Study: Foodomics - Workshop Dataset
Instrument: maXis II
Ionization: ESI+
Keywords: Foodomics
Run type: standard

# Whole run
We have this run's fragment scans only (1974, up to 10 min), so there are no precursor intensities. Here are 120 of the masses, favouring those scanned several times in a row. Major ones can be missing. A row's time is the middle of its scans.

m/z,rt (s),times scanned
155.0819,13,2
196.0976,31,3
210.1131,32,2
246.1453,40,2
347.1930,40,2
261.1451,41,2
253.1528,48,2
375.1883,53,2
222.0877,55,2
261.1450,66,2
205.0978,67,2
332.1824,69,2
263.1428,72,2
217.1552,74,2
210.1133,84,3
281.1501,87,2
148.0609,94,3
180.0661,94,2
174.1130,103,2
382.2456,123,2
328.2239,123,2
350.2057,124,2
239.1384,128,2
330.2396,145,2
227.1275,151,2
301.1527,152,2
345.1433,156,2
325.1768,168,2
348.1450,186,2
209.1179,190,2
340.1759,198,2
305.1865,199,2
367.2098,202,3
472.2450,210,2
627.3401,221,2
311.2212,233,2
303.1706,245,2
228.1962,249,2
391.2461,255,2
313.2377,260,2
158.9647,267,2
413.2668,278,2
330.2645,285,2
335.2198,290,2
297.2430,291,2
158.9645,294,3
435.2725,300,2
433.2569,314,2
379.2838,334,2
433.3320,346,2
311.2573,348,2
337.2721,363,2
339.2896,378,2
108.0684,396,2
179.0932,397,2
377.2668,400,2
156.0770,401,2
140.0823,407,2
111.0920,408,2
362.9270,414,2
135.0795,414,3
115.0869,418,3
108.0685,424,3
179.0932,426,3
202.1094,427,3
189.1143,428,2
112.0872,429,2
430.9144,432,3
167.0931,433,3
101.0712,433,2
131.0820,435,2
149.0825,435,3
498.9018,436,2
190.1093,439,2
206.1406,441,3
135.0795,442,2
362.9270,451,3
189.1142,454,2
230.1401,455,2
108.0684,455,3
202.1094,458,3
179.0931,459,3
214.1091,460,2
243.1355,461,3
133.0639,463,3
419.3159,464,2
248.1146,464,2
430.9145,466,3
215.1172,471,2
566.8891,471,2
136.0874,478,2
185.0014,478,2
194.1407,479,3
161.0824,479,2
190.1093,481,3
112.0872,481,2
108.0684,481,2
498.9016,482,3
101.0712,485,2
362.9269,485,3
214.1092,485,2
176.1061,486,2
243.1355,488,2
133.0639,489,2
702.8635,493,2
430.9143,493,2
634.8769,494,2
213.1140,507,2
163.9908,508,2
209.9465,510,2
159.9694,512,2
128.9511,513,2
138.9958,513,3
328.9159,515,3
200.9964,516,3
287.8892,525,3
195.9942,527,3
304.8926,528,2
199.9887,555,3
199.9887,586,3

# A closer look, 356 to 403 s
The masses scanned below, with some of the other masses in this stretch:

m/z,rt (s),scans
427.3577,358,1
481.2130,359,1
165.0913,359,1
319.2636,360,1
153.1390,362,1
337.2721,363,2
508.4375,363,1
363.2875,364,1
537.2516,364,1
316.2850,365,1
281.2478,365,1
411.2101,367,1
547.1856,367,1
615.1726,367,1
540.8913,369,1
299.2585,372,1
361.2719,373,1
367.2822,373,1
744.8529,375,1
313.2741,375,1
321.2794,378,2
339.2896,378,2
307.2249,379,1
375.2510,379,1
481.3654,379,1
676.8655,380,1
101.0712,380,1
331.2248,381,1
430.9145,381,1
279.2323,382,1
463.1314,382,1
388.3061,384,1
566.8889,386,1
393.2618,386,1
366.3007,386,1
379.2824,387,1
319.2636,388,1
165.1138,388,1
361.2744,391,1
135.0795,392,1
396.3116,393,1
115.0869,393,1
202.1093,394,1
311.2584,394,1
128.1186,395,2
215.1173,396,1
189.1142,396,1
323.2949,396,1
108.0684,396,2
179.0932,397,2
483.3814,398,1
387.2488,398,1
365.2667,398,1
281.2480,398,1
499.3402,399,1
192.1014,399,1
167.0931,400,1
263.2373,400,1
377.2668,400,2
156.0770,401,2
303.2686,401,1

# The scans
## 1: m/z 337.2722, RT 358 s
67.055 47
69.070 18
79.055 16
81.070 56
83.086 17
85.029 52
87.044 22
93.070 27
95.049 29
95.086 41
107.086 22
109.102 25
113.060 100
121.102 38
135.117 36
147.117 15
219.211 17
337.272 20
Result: Best ion formula, uncertain: C19H38NaO3+. This scan alone may not settle the call. Confidence 0.71.
Fragment ions:
67.055 = C5H7+
69.070 = C5H9+
79.055 = C6H7+
81.070 = C6H9+
83.086 = C6H11+
85.029 = C4H5O2+
87.044 = C4H7O2+
93.070 = C7H9+
95.049 = C6H7O+
95.086 = C7H11+
107.086 = C8H11+
109.102 = C8H13+
113.060 = C6H9O2+
121.102 = C9H13+
135.117 = C10H15+
147.117 = C11H15+
219.211 = C16H27+
337.272 = C19H38NaO3+ (precursor)

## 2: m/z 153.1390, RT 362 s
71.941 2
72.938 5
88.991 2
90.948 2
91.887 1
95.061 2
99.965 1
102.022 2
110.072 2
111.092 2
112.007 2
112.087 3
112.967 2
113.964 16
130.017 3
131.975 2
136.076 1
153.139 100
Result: Best ion formula, uncertain: C9H17N2+. The call may need more than this one scan.

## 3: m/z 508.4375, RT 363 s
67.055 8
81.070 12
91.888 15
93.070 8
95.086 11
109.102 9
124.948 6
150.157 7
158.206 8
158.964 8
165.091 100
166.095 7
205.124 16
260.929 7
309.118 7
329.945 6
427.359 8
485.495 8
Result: Best ion formula, uncertain: C31H58NO4+. Confidence 0.80.
Fragment ions:
67.055 = C5H7+
81.070 = C6H9+
93.070 = C7H9+
95.086 = C7H11+
109.102 = C8H13+
165.091 = C10H13O2+
205.124 = C13H17O2+
427.359 = C29H47O2+

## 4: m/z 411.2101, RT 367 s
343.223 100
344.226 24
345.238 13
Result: Candidate ion formulas, none certain: C24H31N2O2S+ 0.08. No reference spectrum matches.

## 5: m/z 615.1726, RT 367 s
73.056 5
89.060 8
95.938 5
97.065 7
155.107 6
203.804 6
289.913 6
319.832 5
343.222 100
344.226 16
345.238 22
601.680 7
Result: Fragments with one fitting formula: 155.107 C9H15O2+, 97.065 C6H9O+, 89.060 C4H9O2+. No formula scored well. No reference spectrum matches.

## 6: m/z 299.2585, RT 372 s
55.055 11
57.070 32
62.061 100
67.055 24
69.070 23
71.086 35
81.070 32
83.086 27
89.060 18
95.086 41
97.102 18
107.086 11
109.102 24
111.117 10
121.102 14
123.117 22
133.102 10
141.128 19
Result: Composition C18H35O3+; not identified further. Confidence 1.00. Class: Fatty Acyls.
Fragment ions:
55.055 = C4H7+
57.070 = C4H9+
67.055 = C5H7+
69.070 = C5H9+
71.086 = C5H11+
81.070 = C6H9+
83.086 = C6H11+
95.086 = C7H11+
97.102 = C7H13+
107.086 = C8H11+
109.102 = C8H13+ (C10H22O3 lost)
111.117 = C8H15+ (C10H20O3 lost)
121.102 = C9H13+
123.117 = C9H15+ (C9H20O3 lost)
133.102 = C10H13+
141.128 = C9H17O+ (C9H18O2 lost)
Possible structures for C18H34O3 [M+H]+ (probability):
10-Oxooctadecanoic acid, CCCCCCCCC(=O)CCCCCCCCC(=O)O (0.12)
FA 18:1+1O, CCCCCCCCC1OC1CCCCCCCC(=O)O (0.07)
none of these (0.81)

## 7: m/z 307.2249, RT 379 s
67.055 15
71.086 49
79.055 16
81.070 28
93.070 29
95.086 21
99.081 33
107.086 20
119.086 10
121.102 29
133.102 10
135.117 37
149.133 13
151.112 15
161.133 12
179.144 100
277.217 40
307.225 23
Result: Fragments with one fitting formula: 107.086 C8H11+, 99.081 C6H11O+, 95.086 C7H11+, 93.070 C7H9+, 81.070 C6H9+, 79.055 C6H7+, 71.086 C5H11+, 67.055 C5H7+. No formula scored well. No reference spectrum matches.

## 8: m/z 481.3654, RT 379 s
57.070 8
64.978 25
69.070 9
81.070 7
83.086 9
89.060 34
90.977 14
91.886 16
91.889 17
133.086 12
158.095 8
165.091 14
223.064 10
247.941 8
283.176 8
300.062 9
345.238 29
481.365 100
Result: Fragments with one fitting formula: 133.086 C6H13O3+, 89.060 C4H9O2+, 83.086 C6H11+, 81.070 C6H9+, 69.070 C5H9+, 57.070 C4H9+. No formula scored well. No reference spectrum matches.

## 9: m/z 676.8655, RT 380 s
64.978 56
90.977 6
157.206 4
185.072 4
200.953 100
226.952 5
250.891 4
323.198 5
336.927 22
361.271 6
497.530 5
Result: Reads as inorganic or metal-containing ion. Confidence 0.80.

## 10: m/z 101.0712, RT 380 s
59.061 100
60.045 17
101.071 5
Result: C4H9N2O+; most likely C4H8N2O as [M+H]+. No structure assigned. Confidence 0.82. Class: Carboxylic acids and derivatives.
Fragment ions:
59.061 = C2H7N2+ (C2H2O lost)
60.045 = C2H6NO+ (C2H3N lost)
101.071 = C4H9N2O+ (precursor)
Possible structures for C4H8N2O [M+H]+ (probability):
N-(1-aminoethylidene)acetamide, CC(=O)N=C(C)N (0.20)
N-(methyliminomethyl)acetamide, CN=CNC(C)=O (0.05)
none of these (0.75)

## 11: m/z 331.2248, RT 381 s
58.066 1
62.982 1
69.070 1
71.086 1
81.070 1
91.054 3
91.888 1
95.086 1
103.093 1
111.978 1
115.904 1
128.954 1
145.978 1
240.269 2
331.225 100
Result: Composition C19H32NaO3+; not identified further. Another ion of the same compound would help confirm this.

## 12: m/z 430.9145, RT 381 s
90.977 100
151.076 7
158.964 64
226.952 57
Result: Reads as salt cluster ion. Confidence 0.84.

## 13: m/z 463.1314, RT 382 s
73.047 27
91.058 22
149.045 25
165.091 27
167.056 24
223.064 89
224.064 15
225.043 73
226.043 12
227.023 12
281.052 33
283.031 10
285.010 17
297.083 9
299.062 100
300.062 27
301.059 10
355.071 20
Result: No formula scored well. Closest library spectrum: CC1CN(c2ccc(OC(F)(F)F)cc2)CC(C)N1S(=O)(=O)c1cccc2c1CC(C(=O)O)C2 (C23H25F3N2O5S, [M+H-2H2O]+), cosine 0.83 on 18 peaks; too weak to name it.

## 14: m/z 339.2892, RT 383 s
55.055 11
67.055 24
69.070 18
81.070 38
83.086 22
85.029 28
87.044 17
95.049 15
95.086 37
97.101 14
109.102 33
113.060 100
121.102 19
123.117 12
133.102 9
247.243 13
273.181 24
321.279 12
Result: Composition C21H39O3+; not identified further. Confidence 1.00.
Fragment ions:
55.055 = C4H7+
67.055 = C5H7+
69.070 = C5H9+
81.070 = C6H9+
83.086 = C6H11+
85.029 = C4H5O2+
87.044 = C4H7O2+
95.049 = C6H7O+
95.086 = C7H11+
97.101 = C7H13+
109.102 = C8H13+
113.060 = C6H9O2+
121.102 = C9H13+
123.117 = C9H15+
133.102 = C10H13+
247.243 = C18H31+ (C3H8O3 lost)
321.279 = C21H37O2+ (H2O lost)

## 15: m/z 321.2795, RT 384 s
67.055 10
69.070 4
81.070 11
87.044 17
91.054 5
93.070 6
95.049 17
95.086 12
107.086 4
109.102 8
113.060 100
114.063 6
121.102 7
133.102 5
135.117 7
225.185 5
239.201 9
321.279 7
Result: Composition C21H37O2+; not identified further. Confidence 1.00.
Fragment ions:
67.055 = C5H7+
69.070 = C5H9+
81.070 = C6H9+
87.044 = C4H7O2+
91.054 = C7H7+
93.070 = C7H9+
95.049 = C6H7O+
95.086 = C7H11+
107.086 = C8H11+
109.102 = C8H13+
113.060 = C6H9O2+
121.102 = C9H13+
133.102 = C10H13+ (C11H24O2 lost)
135.117 = C10H15+ (C11H22O2 lost)
225.185 = C14H25O2+ (C7H12 lost)
239.201 = C15H27O2+ (C6H10 lost)
321.279 = C21H37O2+ (precursor)

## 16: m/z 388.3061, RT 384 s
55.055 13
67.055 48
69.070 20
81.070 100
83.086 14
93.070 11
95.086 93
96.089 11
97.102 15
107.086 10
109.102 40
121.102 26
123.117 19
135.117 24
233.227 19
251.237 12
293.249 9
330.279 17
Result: [M+NH4]+ of C21H38O5; a weak lead is 1,4r-diacetoxy-2r-hydroxy-n-heptadeca-16-ene, C=CCCCCCCCCCCCC(CC(O)COC(C)=O)OC(C)=O or something close to it. Confidence 0.51. Class: Fatty Acyls.
Fragment ions:
55.055 = C4H7+
67.055 = C5H7+
69.070 = C5H9+
81.070 = C6H9+
83.086 = C6H11+
93.070 = C7H9+
95.086 = C7H11+
97.102 = C7H13+
107.086 = C8H11+
109.102 = C8H13+
121.102 = C9H13+
123.117 = C9H15+
135.117 = C10H15+
251.237 = C17H31O+ (C4H11NO4 lost)
293.249 = C19H33O2+
Possible structures for C21H38O5 [M+NH4]+ (probability):
1,4r-diacetoxy-2r-hydroxy-n-heptadeca-16-ene, C=CCCCCCCCCCCCC(CC(O)COC(C)=O)OC(C)=O (0.23)
1,2r-diacetoxy-4r-hydroxy-n-heptadeca-16-ene, C=CCCCCCCCCCCCC(O)CC(COC(C)=O)OC(C)=O (0.10)
[(2R,4R)-2-acetyloxy-1-hydroxyheptadec-16-en-4-yl] acetate, C=CCCCCCCCCCCCC(CC(CO)OC(C)=O)OC(C)=O (0.06)
none of these (0.61)

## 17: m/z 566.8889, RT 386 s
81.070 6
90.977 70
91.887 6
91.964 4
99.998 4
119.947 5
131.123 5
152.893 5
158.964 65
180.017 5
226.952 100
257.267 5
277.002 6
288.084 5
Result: Reads as salt cluster ion. Confidence 0.80.

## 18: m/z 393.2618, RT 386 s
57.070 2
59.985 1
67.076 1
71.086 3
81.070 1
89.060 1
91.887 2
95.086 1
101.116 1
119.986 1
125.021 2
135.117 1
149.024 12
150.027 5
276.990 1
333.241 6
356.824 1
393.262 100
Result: Comes out with scan 16, and together they fit one molecule, C21H38O5, as [M+NH4]+ there and [M+Na]+ here. The ion is then C21H38NaO5+.

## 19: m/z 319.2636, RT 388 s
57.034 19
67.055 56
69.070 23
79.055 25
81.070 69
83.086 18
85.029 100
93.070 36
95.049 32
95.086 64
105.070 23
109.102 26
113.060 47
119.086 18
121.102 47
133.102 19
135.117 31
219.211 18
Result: Composition C21H35O2+; not identified further. Confidence 1.00.
Fragment ions:
57.034 = C3H5O+
67.055 = C5H7+
69.070 = C5H9+
79.055 = C6H7+
81.070 = C6H9+
83.086 = C6H11+
85.029 = C4H5O2+
93.070 = C7H9+
95.049 = C6H7O+
95.086 = C7H11+
105.070 = C8H9+
109.102 = C8H13+
113.060 = C6H9O2+
119.086 = C9H11+
121.102 = C9H13+ (C12H22O2 lost)
133.102 = C10H13+ (C11H22O2 lost)
135.117 = C10H15+ (C11H20O2 lost)
219.211 = C16H27+ (C5H8O2 lost)

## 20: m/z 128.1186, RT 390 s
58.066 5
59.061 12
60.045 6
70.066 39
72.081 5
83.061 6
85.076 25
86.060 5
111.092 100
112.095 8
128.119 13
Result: Composition C6H14N3+; not identified further. Confidence 1.00.
Fragment ions:
58.066 = C3H8N+ (C3H6N2 lost)
59.061 = C2H7N2+ (C4H7N lost)
70.066 = C4H8N+ (C2H6N2 lost)
72.081 = C4H10N+ (C2H4N2 lost)
83.061 = C4H7N2+ (C2H7N lost)
85.076 = C4H9N2+ (C2H5N lost)
111.092 = C6H11N2+ (NH3 lost)
128.119 = C6H14N3+ (precursor)
Possible structures for C6H13N3 [M+H]+ (probability):
2-(2-methyl-4,5-dihydroimidazol-1-yl)ethanamine, CC1=NCCN1CCN (0.10)
none of these (0.90)

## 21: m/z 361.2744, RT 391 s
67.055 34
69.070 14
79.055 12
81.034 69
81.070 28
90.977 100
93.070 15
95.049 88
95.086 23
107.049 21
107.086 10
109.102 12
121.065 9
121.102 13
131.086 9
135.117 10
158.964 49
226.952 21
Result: Composition C23H37O3+; not identified further. Confidence 0.97.
Fragment ions:
67.055 = C5H7+
69.070 = C5H9+
79.055 = C6H7+
81.034 = C5H5O+
81.070 = C6H9+
93.070 = C7H9+
95.049 = C6H7O+
95.086 = C7H11+
107.049 = C7H7O+
107.086 = C8H11+
109.102 = C8H13+
121.065 = C8H9O+
121.102 = C9H13+
131.086 = C10H11+
135.117 = C10H15+

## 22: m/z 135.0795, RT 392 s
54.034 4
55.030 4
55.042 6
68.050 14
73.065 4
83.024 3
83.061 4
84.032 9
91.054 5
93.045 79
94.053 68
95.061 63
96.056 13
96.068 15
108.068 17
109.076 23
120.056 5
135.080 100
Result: Precursor loses HCN to 108.068. Fragments with one fitting formula: 120.056 C6H6N3+, 96.056 C4H6N3+, 95.061 C5H7N2+, 93.045 C5H5N2+, 91.054 C7H7+, 73.065 C4H9O+, 68.050 C4H6N+. No formula scored well. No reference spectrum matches.

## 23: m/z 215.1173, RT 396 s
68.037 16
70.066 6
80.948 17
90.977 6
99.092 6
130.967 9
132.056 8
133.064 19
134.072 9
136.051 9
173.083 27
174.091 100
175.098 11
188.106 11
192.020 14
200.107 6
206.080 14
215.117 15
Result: Precursor loses HCN to 188.106. Fragments with one fitting formula: 173.083 C9H9N4+, 99.092 C5H11N2+, 70.066 C4H8N+. No formula scored well. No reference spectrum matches.

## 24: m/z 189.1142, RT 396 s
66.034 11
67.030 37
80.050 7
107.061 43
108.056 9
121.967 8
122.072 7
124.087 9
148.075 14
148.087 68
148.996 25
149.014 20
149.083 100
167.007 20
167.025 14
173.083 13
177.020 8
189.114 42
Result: Best ion formula, uncertain: C10H13N4+. Confidence 0.69.
Fragment ions:
66.034 = C4H4N+ (C6H9N3 lost)
67.030 = C3H3N2+ (C7H10N2 lost)
80.050 = C5H6N+ (C5H7N3 lost)
107.061 = C6H7N2+ (C4H6N2 lost)
108.056 = C5H6N3+ (C5H7N lost)
122.072 = C6H8N3+ (C4H5N lost)
124.087 = C6H10N3+ (C4H3N lost)
148.075 = C7H8N4+•
148.087 = C8H10N3+ (C2H3N lost)
149.083 = C7H9N4+ (C3H4 lost)
173.083 = C9H9N4+ (CH4 lost)
189.114 = C10H13N4+ (precursor)

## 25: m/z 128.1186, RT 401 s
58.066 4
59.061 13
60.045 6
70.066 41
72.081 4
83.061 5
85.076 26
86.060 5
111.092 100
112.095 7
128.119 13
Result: Composition C6H14N3+; not identified further. Confidence 1.00.
Fragment ions:
58.066 = C3H8N+ (C3H6N2 lost)
59.061 = C2H7N2+ (C4H7N lost)
70.066 = C4H8N+ (C2H6N2 lost)
72.081 = C4H10N+ (C2H4N2 lost)
83.061 = C4H7N2+ (C2H7N lost)
85.076 = C4H9N2+ (C2H5N lost)
111.092 = C6H11N2+ (NH3 lost)
128.119 = C6H14N3+ (precursor)
Possible structures for C6H13N3 [M+H]+ (probability):
2-(2-methyl-4,5-dihydroimidazol-1-yl)ethanamine, CC1=NCCN1CCN (0.10)
none of these (0.90)

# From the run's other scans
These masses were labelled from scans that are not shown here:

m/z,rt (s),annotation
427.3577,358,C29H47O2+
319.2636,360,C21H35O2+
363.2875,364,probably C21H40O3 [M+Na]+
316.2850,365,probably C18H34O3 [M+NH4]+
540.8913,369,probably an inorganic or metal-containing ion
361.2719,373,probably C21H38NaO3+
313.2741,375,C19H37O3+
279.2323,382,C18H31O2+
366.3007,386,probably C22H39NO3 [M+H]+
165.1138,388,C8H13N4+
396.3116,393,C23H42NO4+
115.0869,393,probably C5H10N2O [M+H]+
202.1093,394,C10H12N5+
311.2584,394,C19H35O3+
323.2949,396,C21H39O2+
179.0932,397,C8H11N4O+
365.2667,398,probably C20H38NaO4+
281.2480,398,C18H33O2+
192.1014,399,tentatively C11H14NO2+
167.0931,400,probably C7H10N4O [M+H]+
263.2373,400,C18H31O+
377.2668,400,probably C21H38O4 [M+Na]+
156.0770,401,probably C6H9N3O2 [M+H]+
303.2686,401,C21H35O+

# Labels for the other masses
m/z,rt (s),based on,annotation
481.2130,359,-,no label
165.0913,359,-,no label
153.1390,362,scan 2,tentatively C9H17N2+
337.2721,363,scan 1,tentatively C19H38NaO3+
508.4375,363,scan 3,tentatively C31H58NO4+
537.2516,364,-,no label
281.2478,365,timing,probably [M+H-H2O]+ of the molecule that gives 316.2850 (C18H34O3)
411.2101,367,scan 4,no label
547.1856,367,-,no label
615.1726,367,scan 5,no label
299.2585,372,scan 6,C18H35O3+
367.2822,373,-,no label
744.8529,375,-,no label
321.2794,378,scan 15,C21H37O2+
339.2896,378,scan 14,C21H39O3+
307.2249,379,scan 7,no label
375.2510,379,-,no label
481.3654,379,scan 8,no label
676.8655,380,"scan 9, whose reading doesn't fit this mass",no label
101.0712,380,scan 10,probably C4H8N2O [M+H]+
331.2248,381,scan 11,probably C19H32NaO3+
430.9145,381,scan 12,probably a salt cluster ion
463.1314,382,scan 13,no label
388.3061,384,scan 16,"tentatively 1,4r-diacetoxy-2r-hydroxy-n-heptadeca-16-ene or an isomer, C21H38O5 [M+NH4]+"
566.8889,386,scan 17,probably a salt cluster ion
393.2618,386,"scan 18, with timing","probably [M+Na]+ of the molecule that gives 388.3061 (tentatively 1,4r-diacetoxy-2r-hydroxy-n-heptadeca-16-ene or an isomer)"
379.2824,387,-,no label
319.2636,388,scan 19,C21H35O2+
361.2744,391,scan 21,C23H37O3+
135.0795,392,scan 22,no label
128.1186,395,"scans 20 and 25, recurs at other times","C6H14N3+ (perhaps background, or a peak's tail)"
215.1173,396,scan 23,no label
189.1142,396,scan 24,tentatively C10H13N4+
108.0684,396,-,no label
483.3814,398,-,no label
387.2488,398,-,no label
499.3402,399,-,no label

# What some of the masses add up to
- At 365 s, 2 masses probably come from one molecule, C18H34O3: 316.2850 [M+NH4]+ and 281.2478 [M+H-H2O]+.
- At 384 s, 2 masses probably come from one molecule, tentatively 1,4r-diacetoxy-2r-hydroxy-n-heptadeca-16-ene or an isomer (C21H38O5): 388.3061 [M+NH4]+ and 393.2618 [M+Na]+.